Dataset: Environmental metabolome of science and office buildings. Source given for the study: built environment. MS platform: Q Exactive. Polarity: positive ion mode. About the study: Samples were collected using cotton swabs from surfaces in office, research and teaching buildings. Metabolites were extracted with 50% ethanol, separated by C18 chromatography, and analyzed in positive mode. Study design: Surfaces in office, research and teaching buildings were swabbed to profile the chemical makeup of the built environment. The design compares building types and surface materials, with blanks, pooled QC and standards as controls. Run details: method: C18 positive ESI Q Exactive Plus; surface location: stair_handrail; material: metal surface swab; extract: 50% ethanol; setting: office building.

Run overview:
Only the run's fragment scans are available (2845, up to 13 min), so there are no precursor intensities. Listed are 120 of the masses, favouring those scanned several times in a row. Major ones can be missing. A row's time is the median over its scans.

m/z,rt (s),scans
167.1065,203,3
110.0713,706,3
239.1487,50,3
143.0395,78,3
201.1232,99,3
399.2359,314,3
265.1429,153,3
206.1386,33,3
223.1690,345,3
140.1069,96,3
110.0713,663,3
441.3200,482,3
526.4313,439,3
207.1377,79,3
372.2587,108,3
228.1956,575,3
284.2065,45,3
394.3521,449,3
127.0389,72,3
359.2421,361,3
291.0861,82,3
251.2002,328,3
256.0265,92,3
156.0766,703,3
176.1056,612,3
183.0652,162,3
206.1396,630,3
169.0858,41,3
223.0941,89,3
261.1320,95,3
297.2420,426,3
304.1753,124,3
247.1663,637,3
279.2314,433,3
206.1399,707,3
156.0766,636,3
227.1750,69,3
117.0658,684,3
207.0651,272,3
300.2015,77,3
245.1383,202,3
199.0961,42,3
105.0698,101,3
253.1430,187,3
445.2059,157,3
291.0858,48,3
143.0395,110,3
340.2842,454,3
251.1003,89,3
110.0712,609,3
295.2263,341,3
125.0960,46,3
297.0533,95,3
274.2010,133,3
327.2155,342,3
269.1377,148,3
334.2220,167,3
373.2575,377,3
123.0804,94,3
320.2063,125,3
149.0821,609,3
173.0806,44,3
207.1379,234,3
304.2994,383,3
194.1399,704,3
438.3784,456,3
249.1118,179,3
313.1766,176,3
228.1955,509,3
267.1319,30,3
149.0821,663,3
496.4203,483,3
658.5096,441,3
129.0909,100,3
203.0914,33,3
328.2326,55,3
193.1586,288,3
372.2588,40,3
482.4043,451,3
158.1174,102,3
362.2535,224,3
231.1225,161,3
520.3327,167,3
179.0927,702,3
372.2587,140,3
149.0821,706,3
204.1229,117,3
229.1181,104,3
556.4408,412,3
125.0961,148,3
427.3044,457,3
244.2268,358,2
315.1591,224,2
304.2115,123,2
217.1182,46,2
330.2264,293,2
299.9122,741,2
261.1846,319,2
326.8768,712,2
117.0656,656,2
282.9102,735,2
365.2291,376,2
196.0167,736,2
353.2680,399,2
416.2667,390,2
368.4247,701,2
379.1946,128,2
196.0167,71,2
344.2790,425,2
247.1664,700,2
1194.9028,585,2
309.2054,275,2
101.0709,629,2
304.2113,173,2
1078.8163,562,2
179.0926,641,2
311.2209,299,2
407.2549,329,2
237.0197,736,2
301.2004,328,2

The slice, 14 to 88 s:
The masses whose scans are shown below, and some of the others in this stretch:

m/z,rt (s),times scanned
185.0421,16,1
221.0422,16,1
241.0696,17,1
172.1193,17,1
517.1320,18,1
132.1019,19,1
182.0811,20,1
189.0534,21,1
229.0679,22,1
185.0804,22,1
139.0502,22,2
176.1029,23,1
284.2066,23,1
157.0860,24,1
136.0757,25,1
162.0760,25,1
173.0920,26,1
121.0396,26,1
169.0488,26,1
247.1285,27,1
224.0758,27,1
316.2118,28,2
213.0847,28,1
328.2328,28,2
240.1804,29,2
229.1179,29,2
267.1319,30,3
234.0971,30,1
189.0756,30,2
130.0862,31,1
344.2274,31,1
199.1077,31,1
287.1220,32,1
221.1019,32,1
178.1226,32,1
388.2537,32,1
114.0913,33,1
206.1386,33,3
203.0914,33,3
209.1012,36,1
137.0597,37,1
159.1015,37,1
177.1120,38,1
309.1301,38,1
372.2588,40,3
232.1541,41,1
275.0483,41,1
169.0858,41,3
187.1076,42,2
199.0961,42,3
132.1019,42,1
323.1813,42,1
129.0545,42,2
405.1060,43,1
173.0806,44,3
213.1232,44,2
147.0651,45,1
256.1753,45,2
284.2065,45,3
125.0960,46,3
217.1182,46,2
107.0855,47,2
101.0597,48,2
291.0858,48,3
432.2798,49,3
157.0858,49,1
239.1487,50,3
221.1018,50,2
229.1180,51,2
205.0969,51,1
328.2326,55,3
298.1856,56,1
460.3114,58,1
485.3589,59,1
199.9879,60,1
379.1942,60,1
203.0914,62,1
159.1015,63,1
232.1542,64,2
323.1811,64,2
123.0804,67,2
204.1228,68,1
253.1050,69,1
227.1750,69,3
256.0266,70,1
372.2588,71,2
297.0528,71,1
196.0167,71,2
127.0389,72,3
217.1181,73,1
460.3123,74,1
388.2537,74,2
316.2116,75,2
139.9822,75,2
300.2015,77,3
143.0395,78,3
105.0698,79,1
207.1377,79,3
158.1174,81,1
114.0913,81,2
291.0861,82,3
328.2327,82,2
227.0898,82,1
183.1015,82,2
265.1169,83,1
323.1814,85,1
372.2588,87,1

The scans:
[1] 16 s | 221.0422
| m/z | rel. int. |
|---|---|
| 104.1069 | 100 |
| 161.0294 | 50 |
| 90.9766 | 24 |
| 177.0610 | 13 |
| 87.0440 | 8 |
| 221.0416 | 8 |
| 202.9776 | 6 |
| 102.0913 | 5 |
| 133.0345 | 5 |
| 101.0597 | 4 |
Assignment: Small ions: 87.0440 C4H7O2+.

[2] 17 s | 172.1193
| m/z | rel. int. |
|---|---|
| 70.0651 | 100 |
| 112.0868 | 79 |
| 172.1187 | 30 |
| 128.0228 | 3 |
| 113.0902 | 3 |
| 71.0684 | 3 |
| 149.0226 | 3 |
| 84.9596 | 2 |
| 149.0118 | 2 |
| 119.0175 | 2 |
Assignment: Ion formula C6H14N5O+; adduct and structure open.
Peaks:
172.1187: precursor
112.0868: C5H10N3+ (CH4N2O lost)
70.0651: C4H8N+

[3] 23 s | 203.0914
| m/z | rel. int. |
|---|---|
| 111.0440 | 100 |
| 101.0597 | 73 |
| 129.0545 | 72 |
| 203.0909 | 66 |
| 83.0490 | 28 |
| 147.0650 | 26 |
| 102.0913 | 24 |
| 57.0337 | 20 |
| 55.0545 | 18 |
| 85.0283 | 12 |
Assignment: Ion formula C9H15O5+; adduct and structure open.
Peaks:
203.0909: precursor
147.0650: C6H11O4+ (C3H4O lost)
129.0545: C6H9O3+ (C3H6O2 lost)
111.0440: C6H7O2+ (C3H8O3 lost)
101.0597: C5H9O2+
85.0283: C4H5O2+
83.0490: C5H7O+
57.0337: C3H5O+
55.0545: C4H7+

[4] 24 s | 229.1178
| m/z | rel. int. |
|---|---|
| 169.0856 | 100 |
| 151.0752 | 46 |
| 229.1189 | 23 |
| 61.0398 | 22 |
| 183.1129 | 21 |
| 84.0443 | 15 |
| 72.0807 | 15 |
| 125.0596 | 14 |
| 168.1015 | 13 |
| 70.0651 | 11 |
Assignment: Ion formula C10H17N2O4+; adduct and structure open.
Peaks:
229.1189: precursor
183.1129: C9H15N2O2+ (CH2O2 lost)
169.0856: C9H13O3+ (CH4N2O lost)
168.1015: C9H14NO2+ (CH3NO2 lost)
151.0752: C9H11O2+ (CH6N2O2 lost)
125.0596: C7H9O2+
84.0443: C4H6NO+
72.0807: C4H10N+
70.0651: C4H8N+

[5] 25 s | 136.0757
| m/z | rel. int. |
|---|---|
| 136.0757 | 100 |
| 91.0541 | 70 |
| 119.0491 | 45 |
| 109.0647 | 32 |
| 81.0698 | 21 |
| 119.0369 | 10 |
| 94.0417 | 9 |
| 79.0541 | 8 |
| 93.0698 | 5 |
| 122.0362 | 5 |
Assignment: Ion formula C8H10NO+; adduct and structure open.
Peaks:
136.0757: precursor
119.0491: C8H7O+ (NH3 lost)
109.0647: C7H9O+ (HCN lost)
94.0417: C6H6O+•
93.0698: C7H9+ (HNCO lost)
91.0541: C7H7+ (CH3NO lost)
81.0698: C6H9+ (C2HNO lost)
79.0541: C6H7+ (C2H3NO lost)

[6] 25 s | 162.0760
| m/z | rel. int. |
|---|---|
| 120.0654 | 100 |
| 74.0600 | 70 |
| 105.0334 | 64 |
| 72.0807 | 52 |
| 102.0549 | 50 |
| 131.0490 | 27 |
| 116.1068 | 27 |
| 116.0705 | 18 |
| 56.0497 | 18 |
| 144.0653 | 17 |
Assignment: C6H12NO4+; most likely C6H11NO4 as [M+H]+. No structure assigned.
Peaks:
144.0653: C6H10NO3+ (H2O lost)
120.0654: C4H10NO3+ (C2H2O lost)
116.0705: C5H10NO2+ (CH2O2 lost)
102.0549: C4H8NO2+ (C2H4O2 lost)
74.0600: C3H8NO+ (C3H4O3 lost)
72.0807: C4H10N+ (C2H2O4 lost)
56.0497: C3H6N+

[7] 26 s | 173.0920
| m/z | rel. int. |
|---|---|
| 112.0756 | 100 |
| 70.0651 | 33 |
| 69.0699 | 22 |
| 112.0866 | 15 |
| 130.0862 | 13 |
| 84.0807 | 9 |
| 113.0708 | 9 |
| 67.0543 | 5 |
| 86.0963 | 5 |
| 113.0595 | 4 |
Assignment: Ion formula C7H13N2O3+; adduct and structure open.
Peaks:
130.0862: C6H12NO2+ (HNCO lost)
113.0708: C5H9N2O+ (C2H4O2 lost)
113.0595: C6H9O2+ (CH4N2O lost)
112.0756: C6H10NO+ (CH3NO2 lost)
86.0963: C5H12N+ (C2HNO3 lost)
84.0807: C5H10N+ (C2H3NO3 lost)
70.0651: C4H8N+
69.0699: C5H9+
67.0543: C5H7+

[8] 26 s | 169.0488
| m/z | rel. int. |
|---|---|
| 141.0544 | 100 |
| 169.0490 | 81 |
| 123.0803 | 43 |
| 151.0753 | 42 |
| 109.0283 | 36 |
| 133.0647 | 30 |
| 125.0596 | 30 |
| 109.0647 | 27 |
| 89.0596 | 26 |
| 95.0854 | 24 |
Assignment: C8H9O4+; most likely C8H8O4 as [M+H]+. No structure assigned.
Possible structures for C8H8O4 [M+H]+ (probability):
2,6-Dimethoxyquinone, COC1=CC(=O)C=C(OC)C1=O (0.18)
2,5-Dimethoxy-1,4-benzoquinone, COC1=CC(=O)C(OC)=CC1=O (0.14)
4,5-dimethoxycyclohexa-3,5-diene-1,2-dione, COC1=CC(=O)C(=O)C=C1OC (0.05)
3,5-dimethoxycyclohexa-3,5-diene-1,2-dione, COC1=CC(=O)C(=O)C(OC)=C1 (0.04)
something else (0.59)
Peaks:
169.0490: precursor
141.0544: C7H9O3+ (CO lost)
125.0596: C7H9O2+ (CO2 lost)
109.0283: C6H5O2+ (C2H4O2 lost)

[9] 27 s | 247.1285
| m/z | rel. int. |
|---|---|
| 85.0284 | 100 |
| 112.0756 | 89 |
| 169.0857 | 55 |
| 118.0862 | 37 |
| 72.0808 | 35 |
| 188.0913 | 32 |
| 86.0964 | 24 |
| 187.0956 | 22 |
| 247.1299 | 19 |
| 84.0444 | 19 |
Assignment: C10H19N2O5+; most likely C10H18N2O5 as [M+H]+. No structure assigned.
Possible structures for C10H18N2O5 [M+H]+ (probability):
gamma-glutamylvaline, CC(C)C(NC(=O)CCC(N)C(=O)O)C(=O)O (0.10)
something else (0.90)
Peaks:
247.1299: precursor
188.0913: C8H14NO4+ (C2H5NO lost)
187.0956: C9H15O4+ (CH4N2O lost)
169.0857: C9H13O3+ (CH6N2O2 lost)
118.0862: C5H12NO2+
112.0756: C6H10NO+
86.0964: C5H12N+
85.0284: C4H5O2+
84.0444: C4H6NO+
72.0808: C4H10N+

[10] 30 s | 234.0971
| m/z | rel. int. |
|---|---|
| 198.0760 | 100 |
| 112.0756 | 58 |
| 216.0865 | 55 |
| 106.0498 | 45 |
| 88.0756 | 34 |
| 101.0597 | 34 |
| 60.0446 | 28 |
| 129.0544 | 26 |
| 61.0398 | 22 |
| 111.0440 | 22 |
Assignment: C9H16NO6+; most likely C9H15NO6 as [M+H]+. No structure assigned.
Possible structures for C9H15NO6 [M+H]+ (probability):
6-[[(1S)-1-carboxy-2-hydroxyethyl]amino]-6-oxohexanoic acid, O=C(O)CCCCC(=O)NC(CO)C(=O)O (in silico) (0.13)
something else (0.87)
Peaks:
216.0865: C9H14NO5+ (H2O lost)
198.0760: C9H12NO4+ (2 H2O lost)
129.0544: C6H9O3+
112.0756: C6H10NO+
111.0440: C6H7O2+
106.0498: C3H8NO3+
101.0597: C5H9O2+
88.0756: C4H10NO+
60.0446: C2H6NO+

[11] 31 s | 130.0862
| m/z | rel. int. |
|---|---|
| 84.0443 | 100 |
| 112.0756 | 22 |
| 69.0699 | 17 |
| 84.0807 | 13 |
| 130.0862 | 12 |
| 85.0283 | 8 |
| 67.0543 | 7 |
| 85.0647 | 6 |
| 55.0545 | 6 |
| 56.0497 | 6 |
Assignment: Ion formula C6H12NO2+; adduct and structure open.
Peaks:
130.0862: precursor
112.0756: C6H10NO+ (H2O lost)
85.0647: C5H9O+ (CH3NO lost)
85.0283: C4H5O2+ (C2H7N lost)
84.0807: C5H10N+ (CH2O2 lost)
84.0443: C4H6NO+ (C2H6O lost)
69.0699: C5H9+ (CH3NO2 lost)
67.0543: C5H7+ (CH5NO2 lost)
56.0497: C3H6N+ (C3H6O2 lost)
55.0545: C4H7+ (C2H5NO2 lost)

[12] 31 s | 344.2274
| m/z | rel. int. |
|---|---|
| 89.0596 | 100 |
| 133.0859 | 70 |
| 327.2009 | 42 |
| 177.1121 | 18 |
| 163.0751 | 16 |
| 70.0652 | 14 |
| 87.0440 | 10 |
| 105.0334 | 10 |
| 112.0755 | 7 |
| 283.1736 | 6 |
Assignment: Best structure, with high confidence: heptaethylene glycol, OCCOCCOCCOCCOCCOCCOCCO (C14H30O8, [M+NH4]+).
Possible structures for C14H30O8 [M+NH4]+ (probability):
heptaethylene glycol, OCCOCCOCCOCCOCCOCCOCCO (0.91)
something else (0.09)
Peaks:
327.2009: C14H31O8+ (NH3 lost)
177.1121: C8H17O4+ from *CCOCCOCCOCCO
163.0751: C10H11O2+
133.0859: C6H13O3+ from *CCOCCOCCO
105.0334: C7H5O+
89.0596: C4H9O2+ from *CCOCCO
87.0440: C4H7O2+

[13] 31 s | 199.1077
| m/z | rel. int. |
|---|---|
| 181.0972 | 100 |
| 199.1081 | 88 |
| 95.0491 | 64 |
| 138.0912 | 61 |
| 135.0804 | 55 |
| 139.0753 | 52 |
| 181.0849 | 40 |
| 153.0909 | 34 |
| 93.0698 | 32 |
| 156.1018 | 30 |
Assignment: Ion formula C9H15N2O3+; adduct and structure open.
Peaks:
199.1081: precursor
181.0972: C9H13N2O2+ (H2O lost)
156.1018: C8H14NO2+ (HNCO lost)
139.0753: C8H11O2+ (CH4N2O lost)
138.0912: C8H12NO+ (CH3NO2 lost)
95.0491: C6H7O+
93.0698: C7H9+

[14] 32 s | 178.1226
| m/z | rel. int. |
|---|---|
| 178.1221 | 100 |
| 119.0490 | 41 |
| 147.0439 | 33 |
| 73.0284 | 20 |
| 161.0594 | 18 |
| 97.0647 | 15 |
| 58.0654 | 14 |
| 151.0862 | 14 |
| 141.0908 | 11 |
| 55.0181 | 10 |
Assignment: Ion formula C11H16NO+; adduct and structure open.
Possible structures for C11H16NO [M]+ (probability):
trimethyl(phenacyl)azanium, C[N+](C)(C)CC(=O)c1ccccc1 (0.33)
something else (0.67)
Peaks:
178.1221: precursor
119.0490: C8H7O+ (C3H9N lost)
97.0647: C6H9O+ (C5H7N lost)
58.0654: C3H8N+
55.0181: C3H3O+

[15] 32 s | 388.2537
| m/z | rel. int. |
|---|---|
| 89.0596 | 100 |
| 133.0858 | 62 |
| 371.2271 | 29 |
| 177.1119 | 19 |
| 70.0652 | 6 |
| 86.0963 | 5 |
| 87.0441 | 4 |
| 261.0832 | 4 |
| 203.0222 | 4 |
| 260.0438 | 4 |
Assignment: [M+NH4]+ of C16H34O9, probably Octaethylene glycol, OCCOCCOCCOCCOCCOCCOCCOCCO.
Possible structures for C16H34O9 [M+NH4]+ (probability):
Octaethylene glycol, OCCOCCOCCOCCOCCOCCOCCOCCO (0.87)
something else (0.13)
Peaks:
371.2271: C16H35O9+ (NH3 lost)
177.1119: C8H17O4+ from *CCOCCOCCOCCO
133.0858: C6H13O3+ from *CCOCCOCCO
89.0596: C4H9O2+ from *CCOCCO
87.0441: C4H7O2+

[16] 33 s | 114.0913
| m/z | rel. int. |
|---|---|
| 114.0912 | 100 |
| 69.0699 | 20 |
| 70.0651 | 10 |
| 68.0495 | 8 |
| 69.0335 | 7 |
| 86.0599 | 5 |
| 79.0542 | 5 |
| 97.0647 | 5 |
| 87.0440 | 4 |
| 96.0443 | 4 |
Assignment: Ion formula C6H12NO+; adduct and structure open.
Peaks:
114.0912: precursor
97.0647: C6H9O+ (NH3 lost)
86.0599: C4H8NO+ (C2H4 lost)
79.0542: C6H7+ (H2O + NH3 lost)
70.0651: C4H8N+ (C2H4O lost)
69.0699: C5H9+ (CH3NO lost)
69.0335: C4H5O+ (C2H7N lost)
68.0495: C4H6N+ (C2H6O lost)

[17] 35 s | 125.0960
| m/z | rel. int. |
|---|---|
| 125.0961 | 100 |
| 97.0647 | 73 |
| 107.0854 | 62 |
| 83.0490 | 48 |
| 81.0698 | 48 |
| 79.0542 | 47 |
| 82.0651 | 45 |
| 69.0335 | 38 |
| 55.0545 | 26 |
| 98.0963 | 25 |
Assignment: Ion formula C8H13O+; adduct and structure open. Possibly formed in the source.
Peaks:
125.0961: precursor
107.0854: C8H11+ (H2O lost)
97.0647: C6H9O+ (C2H4 lost)
83.0490: C5H7O+ (C3H6 lost)
81.0698: C6H9+ (C2H4O lost)
79.0542: C6H7+ (C2H6O lost)
69.0335: C4H5O+ (C4H8 lost)
55.0545: C4H7+ (C4H6O lost)

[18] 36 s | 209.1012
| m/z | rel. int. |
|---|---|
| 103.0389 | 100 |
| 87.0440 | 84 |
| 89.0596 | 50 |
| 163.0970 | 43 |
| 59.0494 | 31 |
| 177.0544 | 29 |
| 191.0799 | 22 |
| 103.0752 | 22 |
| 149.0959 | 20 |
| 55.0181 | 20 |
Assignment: Ion formula C8H17O6+; adduct and structure open.
Peaks:
163.0970: C7H15O4+ (CH2O2 lost)
103.0752: C5H11O2+
103.0389: C4H7O3+
89.0596: C4H9O2+
87.0440: C4H7O2+
59.0494: C3H7O+
55.0181: C3H3O+

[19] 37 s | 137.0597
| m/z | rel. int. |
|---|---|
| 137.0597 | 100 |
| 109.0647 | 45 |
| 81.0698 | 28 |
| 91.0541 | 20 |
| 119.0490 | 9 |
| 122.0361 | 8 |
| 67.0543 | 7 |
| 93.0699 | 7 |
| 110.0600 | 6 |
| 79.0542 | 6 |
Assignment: Ion formula C8H9O2+; adduct and structure open.
Peaks:
137.0597: precursor
122.0361: C7H6O2+•
119.0490: C8H7O+ (H2O lost)
109.0647: C7H9O+ (CO lost)
93.0699: C7H9+ (CO2 lost)
91.0541: C7H7+ (CH2O2 lost)
81.0698: C6H9+ (C2O2 lost)
79.0542: C6H7+ (C2H2O2 lost)
67.0543: C5H7+ (C3H2O2 lost)

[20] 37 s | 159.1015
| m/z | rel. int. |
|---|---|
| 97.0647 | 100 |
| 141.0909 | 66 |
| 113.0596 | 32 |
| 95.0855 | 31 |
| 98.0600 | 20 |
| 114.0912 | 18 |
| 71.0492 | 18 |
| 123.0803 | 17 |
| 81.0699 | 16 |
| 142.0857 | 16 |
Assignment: C8H15O3+ fits the precursor's mass; [M+H]+ of C8H14O3. Structure not assigned.
Peaks:
141.0909: C8H13O2+ (H2O lost)
123.0803: C8H11O+ (2 H2O lost)
113.0596: C6H9O2+ (C2H6O lost)
97.0647: C6H9O+ (C2H6O2 lost)
95.0855: C7H11+ (CH2O2 + H2O lost)
81.0699: C6H9+ (C2H6O3 lost)
71.0492: C4H7O+ (C4H8O2 lost)

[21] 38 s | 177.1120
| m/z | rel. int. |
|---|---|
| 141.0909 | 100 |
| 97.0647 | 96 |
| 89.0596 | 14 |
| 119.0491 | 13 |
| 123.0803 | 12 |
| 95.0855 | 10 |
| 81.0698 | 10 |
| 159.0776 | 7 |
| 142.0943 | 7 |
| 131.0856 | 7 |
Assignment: C8H17O4+; most likely C8H16O4 as [M+H]+. No structure assigned.
Possible structures for C8H16O4 [M+H]+ (probability):
CC(O)C1(O)CCC(O)OC1C (in silico) (0.18)
2,3-Dihydropyrenophorolic acid, CC(O)CCC(O)CCC(=O)O (0.04)
something else (0.78)
Peaks:
141.0909: C8H13O2+ (2 H2O lost)
123.0803: C8H11O+ (3 H2O lost)
97.0647: C6H9O+
95.0855: C7H11+
89.0596: C4H9O2+ (C4H8O2 lost)
81.0698: C6H9+

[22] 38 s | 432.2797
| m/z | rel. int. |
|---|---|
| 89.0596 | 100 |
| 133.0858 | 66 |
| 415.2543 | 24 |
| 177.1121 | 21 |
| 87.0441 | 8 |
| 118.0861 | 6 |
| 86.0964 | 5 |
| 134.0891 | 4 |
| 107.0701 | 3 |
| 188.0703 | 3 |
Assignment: [M+NH4]+ of C18H38O10, probably Nonaethylene glycol, OCCOCCOCCOCCOCCOCCOCCOCCOCCO. Class: Organooxygen compounds.
Possible structures for C18H38O10 [M+NH4]+ (probability):
Nonaethylene glycol, OCCOCCOCCOCCOCCOCCOCCOCCOCCO (0.87)
something else (0.13)
Peaks:
415.2543: C18H39O10+ (NH3 lost)
177.1121: C8H17O4+ from *CCOCCOCCOCCO
133.0858: C6H13O3+ from *CCOCCOCCO
89.0596: C4H9O2+ from *CCOCCO
87.0441: C4H7O2+

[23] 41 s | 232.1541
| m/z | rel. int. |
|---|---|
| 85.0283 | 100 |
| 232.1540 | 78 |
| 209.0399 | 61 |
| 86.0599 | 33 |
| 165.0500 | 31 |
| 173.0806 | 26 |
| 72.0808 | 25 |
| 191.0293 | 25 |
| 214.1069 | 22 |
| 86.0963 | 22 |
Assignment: acylcarnitine; CAR 4:0; C11H21NO4; [M+H]+.
Peaks:
232.1540: precursor
173.0806: C8H13O4+ (C3H9N lost)
86.0963: C5H12N+
86.0599: C4H8NO+
85.0283: C4H5O2+
72.0808: C4H10N+

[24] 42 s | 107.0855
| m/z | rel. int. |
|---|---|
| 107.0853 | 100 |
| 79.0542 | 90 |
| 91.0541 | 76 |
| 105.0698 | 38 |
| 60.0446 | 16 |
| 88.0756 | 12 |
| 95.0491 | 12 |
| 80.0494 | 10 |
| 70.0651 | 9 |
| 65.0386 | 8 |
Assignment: Ion formula C8H11+; adduct and structure open. Possibly formed in the source.
Peaks:
107.0853: precursor
91.0541: C7H7+ (CH4 lost)
79.0542: C6H7+ (C2H4 lost)
65.0386: C5H5+ (C3H6 lost)

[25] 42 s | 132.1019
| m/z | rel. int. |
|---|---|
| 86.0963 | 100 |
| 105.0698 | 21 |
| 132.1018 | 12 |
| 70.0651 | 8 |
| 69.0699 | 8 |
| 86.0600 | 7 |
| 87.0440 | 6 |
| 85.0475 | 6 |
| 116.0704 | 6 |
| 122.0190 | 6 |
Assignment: C6H14NO2+; most likely C6H13NO2 as [M+H]+. No structure assigned.
Possible structures for C6H13NO2 [M+H]+ (probability):
Leucine, CC(C)CC(N)C(=O)O (0.15)
Isoleucine, CCC(C)C(N)C(=O)O (0.04)
Norleucine, CCCCC(N)C(=O)O (0.04)
something else (0.77)
Peaks:
132.1018: precursor
116.0704: C5H10NO2+ (CH4 lost)
87.0440: C4H7O2+ (C2H7N lost)
86.0963: C5H12N+ (CH2O2 lost)
86.0600: C4H8NO+ (C2H6O lost)
70.0651: C4H8N+ (C2H6O2 lost)
69.0699: C5H9+ (CH5NO2 lost)

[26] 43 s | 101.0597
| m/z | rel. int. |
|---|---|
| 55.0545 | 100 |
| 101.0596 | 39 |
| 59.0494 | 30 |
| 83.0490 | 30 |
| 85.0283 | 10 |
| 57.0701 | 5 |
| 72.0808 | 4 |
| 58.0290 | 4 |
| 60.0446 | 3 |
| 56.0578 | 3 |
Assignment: Ion formula C5H9O2+; adduct and structure open. Possibly formed in the source.
Peaks:
101.0596: precursor
85.0283: C4H5O2+ (CH4 lost)
83.0490: C5H7O+ (H2O lost)
59.0494: C3H7O+ (C2H2O lost)
57.0701: C4H9+ (CO2 lost)
55.0545: C4H7+ (CH2O2 lost)

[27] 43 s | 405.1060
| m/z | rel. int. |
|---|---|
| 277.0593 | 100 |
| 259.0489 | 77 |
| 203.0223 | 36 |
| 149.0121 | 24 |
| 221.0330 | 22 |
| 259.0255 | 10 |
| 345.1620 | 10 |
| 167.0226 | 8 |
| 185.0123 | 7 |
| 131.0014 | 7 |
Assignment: Neutral losses: C6H10O4 to 259.0489.

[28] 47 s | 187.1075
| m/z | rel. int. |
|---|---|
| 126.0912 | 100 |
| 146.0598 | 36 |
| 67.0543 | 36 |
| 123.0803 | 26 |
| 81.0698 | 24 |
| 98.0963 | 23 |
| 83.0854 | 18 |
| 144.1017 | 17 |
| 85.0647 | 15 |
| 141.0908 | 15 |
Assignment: C8H15N2O3+; most likely C8H14N2O3 as [M+H]+. No structure assigned.
Peaks:
144.1017: C7H14NO2+ (HNCO lost)
126.0912: C7H12NO+ (CH3NO2 lost)
98.0963: C6H12N+ (C2H3NO3 lost)
85.0647: C5H9O+
83.0854: C6H11+
81.0698: C6H9+
67.0543: C5H7+

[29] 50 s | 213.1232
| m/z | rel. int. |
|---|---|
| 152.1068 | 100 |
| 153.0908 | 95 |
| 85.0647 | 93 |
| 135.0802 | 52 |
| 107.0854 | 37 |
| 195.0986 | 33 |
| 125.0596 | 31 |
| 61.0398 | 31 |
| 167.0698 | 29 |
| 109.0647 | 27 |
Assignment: C10H17N2O3+; most likely C10H16N2O3 as [M+H]+. No structure assigned.
Peaks:
167.0698: C9H11O3+ (CH6N2 lost)
153.0908: C9H13O2+ (CH4N2O lost)
152.1068: C9H14NO+ (CH3NO2 lost)
135.0802: C9H11O+ (CH6N2O2 lost)
125.0596: C7H9O2+ (C3H8N2O lost)
109.0647: C7H9O+
107.0854: C8H11+
85.0647: C5H9O+

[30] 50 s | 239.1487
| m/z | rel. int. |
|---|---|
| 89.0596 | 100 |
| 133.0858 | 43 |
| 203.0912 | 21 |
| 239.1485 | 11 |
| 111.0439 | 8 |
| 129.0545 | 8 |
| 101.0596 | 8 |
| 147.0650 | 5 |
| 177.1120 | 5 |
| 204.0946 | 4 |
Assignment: Best structure, with high confidence: pentaethylene glycol, OCCOCCOCCOCCOCCO (C10H22O6, [M+H]+). Class: Organooxygen compounds.
Possible structures for C10H22O6 [M+H]+ (probability):
pentaethylene glycol, OCCOCCOCCOCCOCCO (0.95)
something else (0.05)
Peaks:
239.1485: precursor
177.1120: C8H17O4+ from *CCOCCOCCOCCO
133.0858: C6H13O3+ from *CCOCCOCCO
129.0545: C6H9O3+
111.0439: C6H7O2+
101.0596: C5H9O2+
89.0596: C4H9O2+ from *CCOCCO

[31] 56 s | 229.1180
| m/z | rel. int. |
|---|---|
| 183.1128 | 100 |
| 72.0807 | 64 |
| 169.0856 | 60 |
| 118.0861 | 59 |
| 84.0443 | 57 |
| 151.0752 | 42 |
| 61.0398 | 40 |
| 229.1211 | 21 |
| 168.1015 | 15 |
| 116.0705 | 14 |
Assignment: [M+H]+ of C10H16N2O4. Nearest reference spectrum Pyroglutamylvaline, CC(C)C(NC(=O)C1CCC(=O)N1)C(=O)O; the fit is partial, so an isomer is as likely.
Peaks:
183.1128: C9H15N2O2+ (CH2O2 lost)
118.0861: C5H12NO2+
116.0705: C5H10NO2+
84.0443: C4H6NO+
72.0807: C4H10N+

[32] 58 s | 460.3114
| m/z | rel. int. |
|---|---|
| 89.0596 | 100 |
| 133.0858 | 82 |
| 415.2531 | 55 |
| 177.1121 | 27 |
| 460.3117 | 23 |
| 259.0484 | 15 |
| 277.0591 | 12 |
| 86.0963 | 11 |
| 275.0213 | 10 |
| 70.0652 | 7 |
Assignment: [M+NH4]+ of C20H42O10; best candidate, uncertain: PEG-10EO, CCOCCOCCOCCOCCOCCOCCOCCOCCOCCO.
Possible structures for C20H42O10 [M+NH4]+ (probability):
PEG-10EO, CCOCCOCCOCCOCCOCCOCCOCCOCCOCCO (0.51)
something else (0.49)
Peaks:
460.3117: precursor
415.2531: C18H39O10+ (C2H7N lost)
177.1121: C8H17O4+
133.0858: C6H13O3+
89.0596: C4H9O2+

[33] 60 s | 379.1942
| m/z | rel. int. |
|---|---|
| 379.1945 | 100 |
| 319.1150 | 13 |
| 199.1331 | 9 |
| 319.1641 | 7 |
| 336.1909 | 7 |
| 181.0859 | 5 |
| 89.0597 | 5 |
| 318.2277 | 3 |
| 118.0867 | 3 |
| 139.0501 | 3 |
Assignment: Small ions: 139.0501 C6H7N2O2+, 118.0867 C5H12NO2+, 89.0597 C4H9O2+. Commonly read as 89.0597 (polyethylene glycol unit), though other structures fit.

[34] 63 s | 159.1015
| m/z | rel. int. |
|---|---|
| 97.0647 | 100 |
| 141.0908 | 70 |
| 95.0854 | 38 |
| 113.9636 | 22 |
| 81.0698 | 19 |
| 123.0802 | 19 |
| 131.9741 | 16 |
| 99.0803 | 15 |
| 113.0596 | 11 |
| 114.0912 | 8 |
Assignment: C8H15O3+; most likely C8H14O3 as [M+H]+. No structure assigned.
Peaks:
141.0908: C8H13O2+ (H2O lost)
123.0802: C8H11O+ (2 H2O lost)
113.0596: C6H9O2+ (C2H6O lost)
99.0803: C6H11O+ (C2H4O2 lost)
97.0647: C6H9O+ (C2H6O2 lost)
95.0854: C7H11+ (CH2O2 + H2O lost)
81.0698: C6H9+ (C2H6O3 lost)

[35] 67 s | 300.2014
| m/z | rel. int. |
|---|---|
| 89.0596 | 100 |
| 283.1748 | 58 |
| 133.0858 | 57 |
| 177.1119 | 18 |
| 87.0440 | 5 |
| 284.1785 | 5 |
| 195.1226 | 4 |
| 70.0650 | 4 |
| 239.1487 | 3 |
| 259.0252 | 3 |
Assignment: Best structure, with high confidence: Hexaethylene glycol, OCCOCCOCCOCCOCCOCCO (C12H26O7, [M+NH4]+).
Possible structures for C12H26O7 [M+NH4]+ (probability):
Hexaethylene glycol, OCCOCCOCCOCCOCCOCCO (0.92)
something else (0.08)
Peaks:
283.1748: C12H27O7+ (NH3 lost)
133.0858: C6H13O3+ from *CCOCCOCCO
89.0596: C4H9O2+ from *CCOCCO
87.0440: C4H7O2+

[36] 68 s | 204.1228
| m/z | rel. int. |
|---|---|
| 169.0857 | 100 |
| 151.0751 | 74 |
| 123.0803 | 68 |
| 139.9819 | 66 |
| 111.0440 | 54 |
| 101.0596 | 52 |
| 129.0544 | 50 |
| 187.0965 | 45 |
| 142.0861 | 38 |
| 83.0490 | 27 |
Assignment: Ion formula C9H18NO4+; adduct and structure open.
Peaks:
187.0965: C9H15O4+ (NH3 lost)
169.0857: C9H13O3+ (H2O + NH3 lost)
151.0751: C9H11O2+ (2 H2O + NH3 lost)
129.0544: C6H9O3+ (C3H9NO lost)
123.0803: C8H11O+
111.0440: C6H7O2+
101.0596: C5H9O2+
83.0490: C5H7O+

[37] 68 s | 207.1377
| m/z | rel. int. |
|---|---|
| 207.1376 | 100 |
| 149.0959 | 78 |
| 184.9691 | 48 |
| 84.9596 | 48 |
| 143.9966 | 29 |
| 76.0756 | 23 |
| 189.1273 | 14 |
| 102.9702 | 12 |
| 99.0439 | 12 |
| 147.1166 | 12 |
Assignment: Ion formula C13H19O2+; adduct and structure open.
Peaks:
207.1376: precursor
189.1273: C13H17O+ (H2O lost)
149.0959: C10H13O+ (C3H6O lost)
147.1166: C11H15+ (C2H4O2 lost)
99.0439: C5H7O2+

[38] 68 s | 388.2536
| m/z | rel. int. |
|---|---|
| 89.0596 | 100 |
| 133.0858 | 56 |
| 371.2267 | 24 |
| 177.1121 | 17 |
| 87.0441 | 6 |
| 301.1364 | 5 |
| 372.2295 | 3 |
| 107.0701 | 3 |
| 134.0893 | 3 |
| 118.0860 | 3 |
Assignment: [M+NH4]+ of C16H34O9, probably Octaethylene glycol, OCCOCCOCCOCCOCCOCCOCCOCCO.
Possible structures for C16H34O9 [M+NH4]+ (probability):
Octaethylene glycol, OCCOCCOCCOCCOCCOCCOCCOCCO (0.89)
something else (0.11)
Peaks:
371.2267: C16H35O9+ (NH3 lost)
177.1121: C8H17O4+ from *CCOCCOCCOCCO
133.0858: C6H13O3+ from *CCOCCOCCO
89.0596: C4H9O2+ from *CCOCCO
87.0441: C4H7O2+

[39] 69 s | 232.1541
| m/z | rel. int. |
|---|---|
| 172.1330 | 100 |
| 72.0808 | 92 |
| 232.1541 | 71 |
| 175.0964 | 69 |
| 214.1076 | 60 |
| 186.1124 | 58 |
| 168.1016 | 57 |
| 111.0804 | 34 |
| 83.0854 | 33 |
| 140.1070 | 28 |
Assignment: Ion formula C11H22NO4+; adduct and structure open.
Peaks:
232.1541: precursor
186.1124: C9H16NO3+ (C2H6O lost)
175.0964: C8H15O4+ (C3H7N lost)
172.1330: C9H18NO2+ (C2H4O2 lost)
168.1016: C9H14NO2+
140.1070: C8H14NO+ (C3H8O3 lost)
111.0804: C7H11O+
83.0854: C6H11+
72.0808: C4H10N+

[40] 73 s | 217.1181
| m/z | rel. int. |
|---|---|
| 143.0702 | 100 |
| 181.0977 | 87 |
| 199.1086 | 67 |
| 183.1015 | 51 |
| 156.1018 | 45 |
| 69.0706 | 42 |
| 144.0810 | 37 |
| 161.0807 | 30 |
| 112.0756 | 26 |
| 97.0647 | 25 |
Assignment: C9H17N2O4+; most likely C9H16N2O4 as [M+H]+. No structure assigned.
Peaks:
181.0977: C9H13N2O2+ (2 H2O lost)
161.0807: C7H13O4+ (C2H4N2 lost)
156.1018: C8H14NO2+ (CH3NO2 lost)
143.0702: C7H11O3+ (C2H6N2O lost)
112.0756: C6H10NO+
97.0647: C6H9O+
69.0706: C5H9+

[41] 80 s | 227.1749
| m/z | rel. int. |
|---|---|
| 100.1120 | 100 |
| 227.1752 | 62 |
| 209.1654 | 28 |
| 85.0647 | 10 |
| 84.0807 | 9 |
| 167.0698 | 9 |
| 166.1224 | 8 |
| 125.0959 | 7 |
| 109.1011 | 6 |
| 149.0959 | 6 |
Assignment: Ion formula C12H23N2O2+; adduct and structure open.
Peaks:
227.1752: precursor
209.1654: C12H21N2O+ (H2O lost)
166.1224: C10H16NO+ (C2H7NO lost)
149.0959: C10H13O+
125.0959: C8H13O+
109.1011: C8H13+
100.1120: C6H14N+
85.0647: C5H9O+
84.0807: C5H10N+

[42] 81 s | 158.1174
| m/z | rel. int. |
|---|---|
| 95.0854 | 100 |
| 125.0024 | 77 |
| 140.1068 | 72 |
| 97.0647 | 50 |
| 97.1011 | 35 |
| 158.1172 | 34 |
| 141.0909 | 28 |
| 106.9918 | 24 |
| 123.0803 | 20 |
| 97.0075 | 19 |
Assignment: Ion formula C8H16NO2+; adduct and structure open.
Peaks:
158.1172: precursor
141.0909: C8H13O2+ (NH3 lost)
140.1068: C8H14NO+ (H2O lost)
123.0803: C8H11O+ (H2O + NH3 lost)
97.1011: C7H13+ (CH3NO2 lost)
97.0647: C6H9O+ (C2H7NO lost)
95.0854: C7H11+ (CH5NO2 lost)

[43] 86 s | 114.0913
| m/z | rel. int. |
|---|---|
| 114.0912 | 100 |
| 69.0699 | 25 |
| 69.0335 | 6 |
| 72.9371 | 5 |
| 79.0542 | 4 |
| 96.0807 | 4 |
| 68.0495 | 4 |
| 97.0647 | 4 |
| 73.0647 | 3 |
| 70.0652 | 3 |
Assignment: Ion formula C6H12NO+; adduct and structure open.
Peaks:
114.0912: precursor
97.0647: C6H9O+ (NH3 lost)
96.0807: C6H10N+ (H2O lost)
79.0542: C6H7+ (H2O + NH3 lost)
73.0647: C4H9O+ (C2H3N lost)
70.0652: C4H8N+ (C2H4O lost)
69.0699: C5H9+ (CH3NO lost)
69.0335: C4H5O+ (C2H7N lost)
68.0495: C4H6N+ (C2H6O lost)

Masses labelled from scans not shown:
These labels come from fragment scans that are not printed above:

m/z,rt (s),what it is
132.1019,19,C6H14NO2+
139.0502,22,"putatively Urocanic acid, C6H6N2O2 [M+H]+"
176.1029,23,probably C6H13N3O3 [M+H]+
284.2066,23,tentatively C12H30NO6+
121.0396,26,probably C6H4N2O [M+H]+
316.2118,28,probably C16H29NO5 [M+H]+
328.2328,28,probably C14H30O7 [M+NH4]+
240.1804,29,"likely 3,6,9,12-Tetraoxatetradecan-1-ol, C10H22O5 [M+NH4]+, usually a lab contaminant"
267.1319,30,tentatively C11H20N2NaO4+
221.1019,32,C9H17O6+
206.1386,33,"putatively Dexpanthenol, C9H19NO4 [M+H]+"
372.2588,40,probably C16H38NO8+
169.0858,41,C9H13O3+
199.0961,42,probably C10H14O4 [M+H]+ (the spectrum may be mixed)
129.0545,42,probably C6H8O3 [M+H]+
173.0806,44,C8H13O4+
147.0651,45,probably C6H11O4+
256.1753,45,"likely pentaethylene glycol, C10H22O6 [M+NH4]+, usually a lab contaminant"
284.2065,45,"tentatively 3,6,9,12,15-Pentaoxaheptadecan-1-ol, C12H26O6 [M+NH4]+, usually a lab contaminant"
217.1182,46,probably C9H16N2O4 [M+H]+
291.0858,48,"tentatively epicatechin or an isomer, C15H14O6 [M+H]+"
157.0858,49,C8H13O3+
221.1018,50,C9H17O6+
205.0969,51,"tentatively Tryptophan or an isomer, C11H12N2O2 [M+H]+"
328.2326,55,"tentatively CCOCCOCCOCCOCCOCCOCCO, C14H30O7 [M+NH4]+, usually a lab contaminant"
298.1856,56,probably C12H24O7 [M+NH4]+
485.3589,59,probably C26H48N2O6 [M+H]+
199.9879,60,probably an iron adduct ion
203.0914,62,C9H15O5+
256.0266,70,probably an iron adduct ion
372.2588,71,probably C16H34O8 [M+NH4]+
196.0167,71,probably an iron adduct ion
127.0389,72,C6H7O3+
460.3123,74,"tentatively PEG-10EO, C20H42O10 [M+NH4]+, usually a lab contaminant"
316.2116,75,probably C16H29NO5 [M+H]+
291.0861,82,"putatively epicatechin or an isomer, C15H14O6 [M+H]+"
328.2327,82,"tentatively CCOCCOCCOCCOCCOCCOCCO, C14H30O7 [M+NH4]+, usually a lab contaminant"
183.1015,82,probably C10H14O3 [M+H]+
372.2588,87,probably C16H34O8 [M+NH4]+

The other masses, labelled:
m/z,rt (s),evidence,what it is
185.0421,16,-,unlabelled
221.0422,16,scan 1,unlabelled
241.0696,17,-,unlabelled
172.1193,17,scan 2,C6H14N5O+
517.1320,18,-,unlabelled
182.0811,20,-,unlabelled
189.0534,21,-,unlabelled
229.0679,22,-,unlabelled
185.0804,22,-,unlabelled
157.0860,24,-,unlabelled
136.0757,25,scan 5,C8H10NO+
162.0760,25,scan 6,probably C6H11NO4 [M+H]+
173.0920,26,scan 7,C7H13N2O3+
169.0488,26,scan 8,probably C8H8O4 [M+H]+
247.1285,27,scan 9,probably C10H18N2O5 [M+H]+
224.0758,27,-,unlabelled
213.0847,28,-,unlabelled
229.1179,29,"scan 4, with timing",probably [M+H-H2O]+ of the molecule that gives 247.1285 (C10H18N2O5)
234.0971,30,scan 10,probably C9H15NO6 [M+H]+
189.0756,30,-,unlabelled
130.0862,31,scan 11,C6H12NO2+
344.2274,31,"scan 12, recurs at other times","heptaethylene glycol, C14H30O8 [M+NH4]+, usually a lab contaminant (perhaps background, or a peak's tail)"
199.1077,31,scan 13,C9H15N2O3+
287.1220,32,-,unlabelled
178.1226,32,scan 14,C11H16NO+
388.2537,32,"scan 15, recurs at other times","likely Octaethylene glycol, C16H34O9 [M+NH4]+, usually a lab contaminant (perhaps background, or a peak's tail)"
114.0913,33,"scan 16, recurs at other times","C6H12NO+ (perhaps background, or a peak's tail)"
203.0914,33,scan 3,C9H15O5+
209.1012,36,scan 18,C8H17O6+
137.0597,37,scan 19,C8H9O2+
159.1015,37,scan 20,probably C8H14O3 [M+H]+
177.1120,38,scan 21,probably C8H16O4 [M+H]+
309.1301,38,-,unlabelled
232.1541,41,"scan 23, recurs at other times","CAR 4:0, C11H21NO4 [M+H]+ (perhaps background, or a peak's tail)"
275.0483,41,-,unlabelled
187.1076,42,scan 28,probably C8H14N2O3 [M+H]+
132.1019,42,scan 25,probably C6H13NO2 [M+H]+
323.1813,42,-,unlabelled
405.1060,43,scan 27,unlabelled
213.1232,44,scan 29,probably C10H16N2O3 [M+H]+
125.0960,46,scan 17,C8H13O+
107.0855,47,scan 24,C8H11+
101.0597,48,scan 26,C5H9O2+
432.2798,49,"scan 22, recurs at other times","likely Nonaethylene glycol, C18H38O10 [M+NH4]+, usually a lab contaminant (perhaps background, or a peak's tail)"
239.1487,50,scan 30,"pentaethylene glycol, C10H22O6 [M+H]+, usually a lab contaminant"
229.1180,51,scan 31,"tentatively Pyroglutamylvaline or an isomer, C10H16N2O4 [M+H]+"
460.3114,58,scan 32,"tentatively PEG-10EO, C20H42O10 [M+NH4]+, usually a lab contaminant"
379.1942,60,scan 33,unlabelled
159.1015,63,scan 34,probably C8H14O3 [M+H]+
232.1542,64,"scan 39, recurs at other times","C11H22NO4+ (perhaps background, or a peak's tail)"
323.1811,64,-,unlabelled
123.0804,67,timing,probably [M+H-2H2O]+ of the molecule that gives 159.1015 (C8H14O3)
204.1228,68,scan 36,C9H18NO4+
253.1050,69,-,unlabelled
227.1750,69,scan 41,C12H23N2O2+
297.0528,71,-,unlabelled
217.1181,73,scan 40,probably C9H16N2O4 [M+H]+
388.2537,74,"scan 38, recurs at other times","likely Octaethylene glycol, C16H34O9 [M+NH4]+, usually a lab contaminant (perhaps background, or a peak's tail)"
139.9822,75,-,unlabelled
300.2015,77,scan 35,"Hexaethylene glycol, C12H26O7 [M+NH4]+, usually a lab contaminant"
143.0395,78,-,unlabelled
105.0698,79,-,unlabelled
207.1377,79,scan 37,C13H19O2+
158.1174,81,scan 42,C8H16NO2+
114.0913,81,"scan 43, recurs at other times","C6H12NO+ (perhaps background, or a peak's tail)"
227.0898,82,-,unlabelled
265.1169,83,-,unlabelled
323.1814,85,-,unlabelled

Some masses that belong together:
- At 27 s, 2 masses probably come from one molecule, C10H18N2O5: 247.1285 [M+H]+ and 229.1179 [M+H-H2O]+.
- At 63 s, 2 masses probably come from one molecule, C8H14O3: 159.1015 [M+H]+ and 123.0804 [M+H-2H2O]+.